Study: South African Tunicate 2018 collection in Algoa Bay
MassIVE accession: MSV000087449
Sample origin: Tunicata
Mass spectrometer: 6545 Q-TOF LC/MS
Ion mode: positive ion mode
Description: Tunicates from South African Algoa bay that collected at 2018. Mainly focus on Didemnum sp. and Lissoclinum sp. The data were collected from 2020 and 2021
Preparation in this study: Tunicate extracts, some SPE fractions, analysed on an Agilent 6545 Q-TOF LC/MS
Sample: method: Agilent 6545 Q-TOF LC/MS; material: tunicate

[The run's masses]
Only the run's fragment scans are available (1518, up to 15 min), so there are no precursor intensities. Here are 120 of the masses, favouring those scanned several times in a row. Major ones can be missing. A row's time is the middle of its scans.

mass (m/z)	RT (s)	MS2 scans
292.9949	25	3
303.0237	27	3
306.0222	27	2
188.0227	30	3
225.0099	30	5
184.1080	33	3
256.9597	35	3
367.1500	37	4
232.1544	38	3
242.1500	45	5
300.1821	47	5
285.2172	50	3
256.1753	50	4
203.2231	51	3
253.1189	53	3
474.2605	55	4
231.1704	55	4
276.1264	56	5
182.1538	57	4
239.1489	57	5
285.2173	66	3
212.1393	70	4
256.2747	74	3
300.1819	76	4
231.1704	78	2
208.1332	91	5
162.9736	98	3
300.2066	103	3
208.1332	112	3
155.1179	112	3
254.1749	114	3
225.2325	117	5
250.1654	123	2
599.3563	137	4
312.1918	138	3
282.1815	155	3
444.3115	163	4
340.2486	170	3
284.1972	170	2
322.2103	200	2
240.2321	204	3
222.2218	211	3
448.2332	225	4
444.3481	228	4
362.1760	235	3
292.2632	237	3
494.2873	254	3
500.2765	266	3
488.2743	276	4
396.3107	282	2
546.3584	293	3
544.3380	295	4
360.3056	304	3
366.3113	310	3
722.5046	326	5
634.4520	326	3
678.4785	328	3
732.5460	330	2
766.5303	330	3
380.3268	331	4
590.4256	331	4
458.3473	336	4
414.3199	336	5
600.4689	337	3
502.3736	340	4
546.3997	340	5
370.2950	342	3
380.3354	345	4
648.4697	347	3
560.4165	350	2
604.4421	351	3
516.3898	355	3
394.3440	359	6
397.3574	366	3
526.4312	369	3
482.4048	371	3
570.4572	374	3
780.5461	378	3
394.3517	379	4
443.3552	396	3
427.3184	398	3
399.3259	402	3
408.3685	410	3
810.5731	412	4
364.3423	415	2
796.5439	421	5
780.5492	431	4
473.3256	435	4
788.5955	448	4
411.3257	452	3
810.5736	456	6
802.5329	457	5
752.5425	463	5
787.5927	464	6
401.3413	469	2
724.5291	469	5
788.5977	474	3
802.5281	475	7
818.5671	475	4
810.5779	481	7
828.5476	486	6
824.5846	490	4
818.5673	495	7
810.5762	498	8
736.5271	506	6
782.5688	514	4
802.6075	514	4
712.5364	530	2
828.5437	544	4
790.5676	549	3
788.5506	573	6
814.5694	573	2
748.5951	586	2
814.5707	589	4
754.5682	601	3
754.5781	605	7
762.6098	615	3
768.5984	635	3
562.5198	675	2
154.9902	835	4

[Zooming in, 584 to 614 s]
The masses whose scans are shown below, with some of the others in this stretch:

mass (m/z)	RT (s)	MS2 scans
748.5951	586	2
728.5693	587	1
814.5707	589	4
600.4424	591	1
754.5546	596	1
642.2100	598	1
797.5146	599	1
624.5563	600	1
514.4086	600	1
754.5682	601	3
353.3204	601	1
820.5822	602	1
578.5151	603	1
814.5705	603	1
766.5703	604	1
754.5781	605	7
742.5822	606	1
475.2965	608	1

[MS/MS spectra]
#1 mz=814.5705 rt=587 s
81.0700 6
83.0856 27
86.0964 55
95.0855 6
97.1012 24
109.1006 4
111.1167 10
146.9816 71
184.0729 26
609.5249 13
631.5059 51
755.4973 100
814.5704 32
Probably PC O-38:6, C46H82NO7P, as [M+Na]+. Estimated probability 0.88.
Annotated peaks:
  81.0700 C6H9+
  83.0856 C6H11+
  86.0964 C5H12N+
  95.0855 C7H11+
  97.1012 C7H13+
  109.1006 C8H13+
  111.1167 C8H15+
  146.9816 C2H5NaO4P+
  609.5249 C41H69O3+
  755.4973 C43H73NaO7P+ loss of C3H9N
  814.5704 C46H82NNaO7P+ (precursor)

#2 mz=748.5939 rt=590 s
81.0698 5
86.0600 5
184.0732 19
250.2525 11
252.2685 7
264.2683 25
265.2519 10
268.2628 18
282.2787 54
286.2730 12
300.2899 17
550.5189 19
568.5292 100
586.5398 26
Likely formula C41H81NO10 ([M+H]+, ion C41H82NO10+). Estimated probability 0.98. Class: Sphingolipids.
Annotated peaks:
  81.0698 C6H9+
  86.0600 C4H8NO+
  250.2525 C17H32N+
  252.2685 C17H34N+
  264.2683 C18H34N+
  265.2519 C18H33O+
  268.2628 C17H34NO+
  282.2787 C18H36NO+
  286.2730 C17H36NO2+
  300.2899 C18H38NO2+
  550.5189 C35H68NO3+ loss of C6H14O7
  568.5292 C35H70NO4+ loss of C6H12O6
  586.5398 C35H72NO5+ loss of C6H10O5

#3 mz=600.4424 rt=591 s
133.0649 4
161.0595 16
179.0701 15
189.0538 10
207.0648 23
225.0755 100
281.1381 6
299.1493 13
Likely formula C33H58O8 ([M+NH4]+, ion C33H62NO8+). Estimated probability 0.82. Class: Carboxylic acids and derivatives.
Annotated peaks:
  133.0649 C9H9O+
  161.0595 C10H9O2+
  179.0701 C10H11O3+
  189.0538 C11H9O3+
  207.0648 C11H11O4+
  225.0755 C11H13O5+
  281.1381 C15H21O5+
  299.1493 C15H23O6+

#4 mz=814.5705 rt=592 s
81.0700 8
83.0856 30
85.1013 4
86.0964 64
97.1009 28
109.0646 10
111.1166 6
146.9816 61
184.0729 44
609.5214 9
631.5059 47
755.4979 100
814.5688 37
Probably PC O-38:6, C46H82NO7P, as [M+Na]+. Estimated probability 0.88.
Annotated peaks:
  81.0700 C6H9+
  83.0856 C6H11+
  85.1013 C6H13+
  86.0964 C5H12N+
  97.1009 C7H13+
  109.0646 C7H9O+
  111.1166 C8H15+
  146.9816 C2H5NaO4P+
  755.4979 C43H73NaO7P+ loss of C3H9N
  814.5688 C46H82NNaO7P+ (precursor)

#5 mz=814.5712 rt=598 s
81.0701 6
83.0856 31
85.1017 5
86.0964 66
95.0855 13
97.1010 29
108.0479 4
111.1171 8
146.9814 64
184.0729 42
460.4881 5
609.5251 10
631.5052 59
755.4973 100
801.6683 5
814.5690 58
Probably PC O-38:6, C46H82NO7P, as [M+Na]+. Estimated probability 0.88.
Annotated peaks:
  81.0701 C6H9+
  83.0856 C6H11+
  85.1017 C6H13+
  86.0964 C5H12N+
  95.0855 C7H11+
  97.1010 C7H13+
  111.1171 C8H15+
  146.9814 C2H5NaO4P+
  460.4881 C32H62N+
  609.5251 C41H69O3+
  755.4973 C43H73NaO7P+ loss of C3H9N
  814.5690 C46H82NNaO7P+ (precursor)

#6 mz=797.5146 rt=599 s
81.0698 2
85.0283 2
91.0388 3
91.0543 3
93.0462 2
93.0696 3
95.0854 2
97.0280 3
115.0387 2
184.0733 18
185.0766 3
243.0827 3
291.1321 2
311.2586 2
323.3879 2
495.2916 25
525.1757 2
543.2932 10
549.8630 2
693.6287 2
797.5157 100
Small ions: 115.0387 C5H7O3+, 95.0854 C7H11+, 93.0696 C7H9+, 91.0543 C7H7+, 91.0388 C3H7O3+, 85.0283 C4H5O2+, 81.0698 C6H9+. No formula scored well. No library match.

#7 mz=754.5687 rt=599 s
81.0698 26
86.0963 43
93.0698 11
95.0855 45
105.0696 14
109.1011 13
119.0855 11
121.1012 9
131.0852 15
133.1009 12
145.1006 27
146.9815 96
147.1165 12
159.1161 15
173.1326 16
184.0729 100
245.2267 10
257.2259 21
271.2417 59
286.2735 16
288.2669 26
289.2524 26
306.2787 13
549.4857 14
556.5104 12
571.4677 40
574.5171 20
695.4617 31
Small ions: 173.1326 C13H17+, 159.1161 C12H15+, 147.1165 C11H15+, 145.1006 C11H13+, 133.1009 C10H13+, 131.0852 C10H11+, 121.1012 C9H13+, 119.0855 C9H11+, 109.1011 C8H13+, 105.0696 C8H9+, 95.0855 C7H11+, 93.0698 C7H9+, 86.0963 C5H12N+, 81.0698 C6H9+. Formula candidates: C41H82NNaO7P+ 0.12. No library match.

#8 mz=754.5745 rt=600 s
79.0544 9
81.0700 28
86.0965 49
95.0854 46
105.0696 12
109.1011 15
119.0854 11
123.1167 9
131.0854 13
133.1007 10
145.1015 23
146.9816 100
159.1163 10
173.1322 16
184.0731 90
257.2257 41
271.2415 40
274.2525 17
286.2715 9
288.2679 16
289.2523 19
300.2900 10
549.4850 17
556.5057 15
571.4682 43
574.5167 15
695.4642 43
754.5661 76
Small ions: 173.1322 C13H17+, 159.1163 C12H15+, 145.1015 C11H13+, 133.1007 C10H13+, 131.0854 C10H11+, 123.1167 C9H15+, 119.0854 C9H11+, 109.1011 C8H13+, 105.0696 C8H9+, 95.0854 C7H11+, 86.0965 C5H12N+, 81.0700 C6H9+, 79.0544 C6H7+. Formula candidates: C41H82NNaO7P+ 0.09. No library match.

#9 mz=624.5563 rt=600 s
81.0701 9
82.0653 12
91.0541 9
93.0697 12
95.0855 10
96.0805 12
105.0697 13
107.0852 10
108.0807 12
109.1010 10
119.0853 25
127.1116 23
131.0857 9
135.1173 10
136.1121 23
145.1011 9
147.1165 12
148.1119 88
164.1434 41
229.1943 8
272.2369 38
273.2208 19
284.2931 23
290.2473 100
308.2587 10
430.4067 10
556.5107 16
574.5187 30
Formula only (level 4): ion C38H74NO5+; adduct uncertain.
Annotated peaks:
  81.0701 C6H9+
  91.0541 C7H7+
  93.0697 C7H9+
  95.0855 C7H11+
  105.0697 C8H9+
  107.0852 C8H11+
  109.1010 C8H13+
  119.0853 C9H11+
  127.1116 C8H15O+
  131.0857 C10H11+
  135.1173 C10H15+
  145.1011 C11H13+
  147.1165 C11H15+
  164.1434 C11H18N+
  229.1943 C17H25+
  272.2369 C19H30N+
  273.2208 C19H29O+
  284.2931 C18H38NO+
  290.2473 C19H32NO+
  308.2587 C19H34NO2+
  556.5107 C37H66NO2+
  574.5187 C37H68NO3+

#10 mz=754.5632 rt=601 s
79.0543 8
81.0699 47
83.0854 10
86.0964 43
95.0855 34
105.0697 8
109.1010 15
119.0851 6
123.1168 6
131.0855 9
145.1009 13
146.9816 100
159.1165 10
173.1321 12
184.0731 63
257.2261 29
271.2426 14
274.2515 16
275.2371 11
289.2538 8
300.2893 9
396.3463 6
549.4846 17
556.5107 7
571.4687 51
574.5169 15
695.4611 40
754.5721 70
Small ions: 173.1321 C13H17+, 159.1165 C12H15+, 145.1009 C11H13+, 131.0855 C10H11+, 123.1168 C9H15+, 119.0851 C9H11+, 109.1010 C8H13+, 105.0697 C8H9+, 95.0855 C7H11+, 86.0964 C5H12N+, 83.0854 C6H11+, 81.0699 C6H9+, 79.0543 C6H7+. No formula scored well. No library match.

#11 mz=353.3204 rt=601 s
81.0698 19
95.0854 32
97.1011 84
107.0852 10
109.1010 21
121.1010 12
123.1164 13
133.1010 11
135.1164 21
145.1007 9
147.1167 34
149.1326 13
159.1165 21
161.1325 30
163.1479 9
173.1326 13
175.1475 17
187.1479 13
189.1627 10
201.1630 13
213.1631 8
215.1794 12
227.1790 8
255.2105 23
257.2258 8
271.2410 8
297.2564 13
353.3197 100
Composition C26H41+; not identified further. Estimated probability 0.93.
Annotated peaks:
  81.0698 C6H9+
  95.0854 C7H11+
  97.1011 C7H13+
  107.0852 C8H11+
  109.1010 C8H13+
  121.1010 C9H13+
  123.1164 C9H15+
  133.1010 C10H13+
  135.1164 C10H15+
  145.1007 C11H13+
  147.1167 C11H15+
  149.1326 C11H17+
  159.1165 C12H15+ loss of C14H26
  161.1325 C12H17+ loss of C14H24
  163.1479 C12H19+ loss of C14H22
  173.1326 C13H17+ loss of C13H24
  175.1475 C13H19+ loss of C13H22
  187.1479 C14H19+ loss of C12H22
  189.1627 C14H21+ loss of C12H20
  201.1630 C15H21+ loss of C11H20
  213.1631 C16H21+ loss of C10H20
  215.1794 C16H23+ loss of C10H18
  227.1790 C17H23+ loss of C9H18
  255.2105 C19H27+ loss of C7H14
  257.2258 C19H29+ loss of C7H12
  271.2410 C20H31+ loss of C6H10
  297.2564 C22H33+ loss of C4H8
  353.3197 C26H41+ (precursor)

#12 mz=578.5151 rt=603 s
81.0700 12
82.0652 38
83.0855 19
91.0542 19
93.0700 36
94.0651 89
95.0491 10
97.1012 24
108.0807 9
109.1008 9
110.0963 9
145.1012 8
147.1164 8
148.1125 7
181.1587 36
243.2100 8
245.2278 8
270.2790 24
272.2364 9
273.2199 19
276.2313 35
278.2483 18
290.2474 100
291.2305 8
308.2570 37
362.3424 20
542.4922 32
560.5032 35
Composition C36H68NO4+; not identified further. Estimated probability 0.98.
Annotated peaks:
  81.0700 C6H9+
  82.0652 C5H8N+
  83.0855 C6H11+
  91.0542 C7H7+
  93.0700 C7H9+
  94.0651 C6H8N+
  95.0491 C6H7O+
  97.1012 C7H13+
  108.0807 C7H10N+
  109.1008 C8H13+
  110.0963 C7H12N+
  145.1012 C11H13+
  147.1164 C11H15+
  148.1125 C10H14N+
  181.1587 C12H21O+
  243.2100 C18H27+
  270.2790 C17H36NO+
  272.2364 C19H30N+
  273.2199 C19H29O+
  276.2313 C18H30NO+
  278.2483 C18H32NO+
  290.2474 C19H32NO+
  291.2305 C19H31O2+
  308.2570 C19H34NO2+
  362.3424 C24H44NO+
  542.4922 C36H64NO2+ loss of 2 H2O
  560.5032 C36H66NO3+ loss of H2O

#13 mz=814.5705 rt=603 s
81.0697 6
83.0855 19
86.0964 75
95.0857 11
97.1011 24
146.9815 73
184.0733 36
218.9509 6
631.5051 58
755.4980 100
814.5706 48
Probably PC O-38:6, C46H82NO7P, as [M+Na]+. Estimated probability 0.88.
Annotated peaks:
  81.0697 C6H9+
  83.0855 C6H11+
  86.0964 C5H12N+
  95.0857 C7H11+
  97.1011 C7H13+
  146.9815 C2H5NaO4P+
  755.4980 C43H73NaO7P+ loss of C3H9N
  814.5706 C46H82NNaO7P+ (precursor)

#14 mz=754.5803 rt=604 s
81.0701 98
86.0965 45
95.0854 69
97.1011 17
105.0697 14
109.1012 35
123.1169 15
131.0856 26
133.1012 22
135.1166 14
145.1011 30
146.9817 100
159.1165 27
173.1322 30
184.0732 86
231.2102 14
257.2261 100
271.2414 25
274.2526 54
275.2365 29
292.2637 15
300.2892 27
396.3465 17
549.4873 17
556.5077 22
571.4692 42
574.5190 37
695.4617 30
Losses from the precursor: C6H12O6 to 574.5190. Small ions: 173.1322 C13H17+, 159.1165 C12H15+, 145.1011 C11H13+, 135.1166 C10H15+, 133.1012 C10H13+, 131.0856 C10H11+, 123.1169 C9H15+, 109.1012 C8H13+, 105.0697 C8H9+, 97.1011 C7H13+, 95.0854 C7H11+, 86.0965 C5H12N+, 81.0701 C6H9+. No formula scored well. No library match.

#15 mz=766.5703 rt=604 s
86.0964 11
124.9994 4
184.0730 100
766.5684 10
Composition C44H81NO7P+; not identified further. Estimated probability 1.00.
Annotated peaks:
  86.0964 C5H12N+
  124.9994 C2H6O4P+
  184.0730 C5H15NO4P+
  766.5684 C44H81NO7P+ (precursor)

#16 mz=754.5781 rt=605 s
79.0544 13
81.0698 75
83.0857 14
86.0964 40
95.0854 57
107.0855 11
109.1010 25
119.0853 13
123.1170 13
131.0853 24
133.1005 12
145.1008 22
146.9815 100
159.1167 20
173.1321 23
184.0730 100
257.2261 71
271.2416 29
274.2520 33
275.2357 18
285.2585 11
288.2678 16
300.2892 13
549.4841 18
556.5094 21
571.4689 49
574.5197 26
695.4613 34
Small ions: 173.1321 C13H17+, 159.1167 C12H15+, 145.1008 C11H13+, 133.1005 C10H13+, 131.0853 C10H11+, 123.1170 C9H15+, 119.0853 C9H11+, 109.1010 C8H13+, 107.0855 C8H11+, 95.0854 C7H11+, 86.0964 C5H12N+, 83.0857 C6H11+, 81.0698 C6H9+, 79.0544 C6H7+. No formula scored well. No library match.

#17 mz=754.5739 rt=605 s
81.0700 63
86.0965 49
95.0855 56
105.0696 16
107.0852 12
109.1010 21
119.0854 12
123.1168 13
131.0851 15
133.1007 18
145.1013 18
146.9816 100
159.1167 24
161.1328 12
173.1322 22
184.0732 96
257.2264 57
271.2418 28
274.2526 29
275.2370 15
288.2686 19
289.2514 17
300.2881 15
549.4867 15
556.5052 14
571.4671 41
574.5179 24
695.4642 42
Small ions: 173.1322 C13H17+, 161.1328 C12H17+, 159.1167 C12H15+, 145.1013 C11H13+, 133.1007 C10H13+, 131.0851 C10H11+, 123.1168 C9H15+, 119.0854 C9H11+, 109.1010 C8H13+, 107.0852 C8H11+, 105.0696 C8H9+, 95.0855 C7H11+, 86.0965 C5H12N+, 81.0700 C6H9+. Formula candidates: C41H82NNaO7P+ 0.11. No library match.

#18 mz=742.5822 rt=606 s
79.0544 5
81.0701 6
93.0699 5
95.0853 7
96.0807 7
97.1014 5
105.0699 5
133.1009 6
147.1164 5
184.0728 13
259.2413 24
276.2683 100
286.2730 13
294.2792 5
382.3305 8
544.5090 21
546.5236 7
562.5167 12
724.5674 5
Probably HexCer 36:2;O3, C42H79NO9, as [M+H]+. Estimated probability 0.87.
Annotated peaks:
  79.0544 C6H7+
  81.0701 C6H9+
  93.0699 C7H9+
  95.0853 C7H11+
  96.0807 C6H10N+
  97.1014 C7H13+
  105.0699 C8H9+
  133.1009 C10H13+
  147.1164 C11H15+
  259.2413 C19H31+
  276.2683 C19H34N+
  286.2730 C17H36NO2+
  294.2792 C19H36NO+
  382.3305 C23H44NO3+
  544.5090 C36H66NO2+ loss of C6H14O7
  546.5236 C36H68NO2+ loss of C6H12O7
  562.5167 C36H68NO3+ loss of C6H12O6

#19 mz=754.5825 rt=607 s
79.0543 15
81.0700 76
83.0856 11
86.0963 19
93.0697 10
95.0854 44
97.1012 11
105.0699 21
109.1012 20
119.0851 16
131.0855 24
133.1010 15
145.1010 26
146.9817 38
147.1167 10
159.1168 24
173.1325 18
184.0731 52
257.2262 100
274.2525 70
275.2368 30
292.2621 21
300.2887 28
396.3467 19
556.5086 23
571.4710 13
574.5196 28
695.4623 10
Losses from the precursor: C6H12O6 to 574.5196. Formula candidates: C43H80NO9+ 0.88. If right, neutral C43H79NO9, [M+H]+. If C43H80NO9+: assigned ions: 574.5196 C37H68NO3+, 556.5086 C37H66NO2+, 396.3467 C24H46NO3+, 300.2887 C18H38NO2+, 292.2621 C19H34NO+, 275.2368 C19H31O+, 274.2525 C19H32N+, 257.2262 C19H29+, 173.1325 C13H17+, 159.1168 C12H15+, 147.1167 C11H15+, 145.1010 C11H13+, 133.1010 C10H13+, 131.0855 C10H11+, 119.0851 C9H11+, 109.1012 C8H13+, 105.0699 C8H9+, 97.1012 C7H13+, 95.0854 C7H11+, 93.0697 C7H9+, 86.0963 C5H12N+, 83.0856 C6H11+, 81.0700 C6H9+, 79.0543 C6H7+. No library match.

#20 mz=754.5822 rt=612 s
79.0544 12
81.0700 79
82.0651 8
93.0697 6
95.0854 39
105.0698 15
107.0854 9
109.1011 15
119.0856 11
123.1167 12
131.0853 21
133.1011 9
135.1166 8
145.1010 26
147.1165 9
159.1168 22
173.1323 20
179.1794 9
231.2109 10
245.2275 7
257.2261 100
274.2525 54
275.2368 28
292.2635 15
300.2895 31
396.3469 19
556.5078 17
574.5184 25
Probably HexCer 37:3;O3, C43H79NO9, as [M+H]+. Estimated probability 0.79.
Annotated peaks:
  79.0544 C6H7+
  81.0700 C6H9+
  82.0651 C5H8N+
  93.0697 C7H9+
  95.0854 C7H11+
  105.0698 C8H9+
  107.0854 C8H11+
  109.1011 C8H13+
  119.0856 C9H11+
  123.1167 C9H15+
  131.0853 C10H11+
  133.1011 C10H13+
  135.1166 C10H15+
  145.1010 C11H13+
  147.1165 C11H15+
  159.1168 C12H15+
  173.1323 C13H17+
  179.1794 C13H23+
  231.2109 C17H27+
  257.2261 C19H29+
  274.2525 C19H32N+
  275.2368 C19H31O+
  292.2635 C19H34NO+
  300.2895 C18H38NO2+
  396.3469 C24H46NO3+
  556.5078 C37H66NO2+ loss of C6H14O7
  574.5184 C37H68NO3+ loss of C6H12O6

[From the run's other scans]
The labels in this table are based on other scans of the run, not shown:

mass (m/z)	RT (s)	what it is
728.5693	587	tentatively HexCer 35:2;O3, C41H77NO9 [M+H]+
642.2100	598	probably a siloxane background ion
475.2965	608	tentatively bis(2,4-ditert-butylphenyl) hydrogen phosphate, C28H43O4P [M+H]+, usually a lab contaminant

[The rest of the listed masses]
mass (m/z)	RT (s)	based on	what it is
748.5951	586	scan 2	probably C41H81NO10 [M+H]+
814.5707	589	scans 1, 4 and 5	likely PC O-38:6, C46H82NO7P [M+Na]+
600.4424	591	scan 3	probably C33H58O8 [M+NH4]+
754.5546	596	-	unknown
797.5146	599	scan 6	unknown
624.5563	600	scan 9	C38H74NO5+
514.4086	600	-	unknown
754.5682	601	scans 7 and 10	unknown
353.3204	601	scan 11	C26H41+
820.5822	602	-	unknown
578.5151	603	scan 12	C36H68NO4+
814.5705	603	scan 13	likely PC O-38:6, C46H82NO7P [M+Na]+
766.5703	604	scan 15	C44H81NO7P+
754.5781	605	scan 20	likely HexCer 37:3;O3, C43H79NO9 [M+H]+
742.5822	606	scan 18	likely HexCer 36:2;O3, C42H79NO9 [M+H]+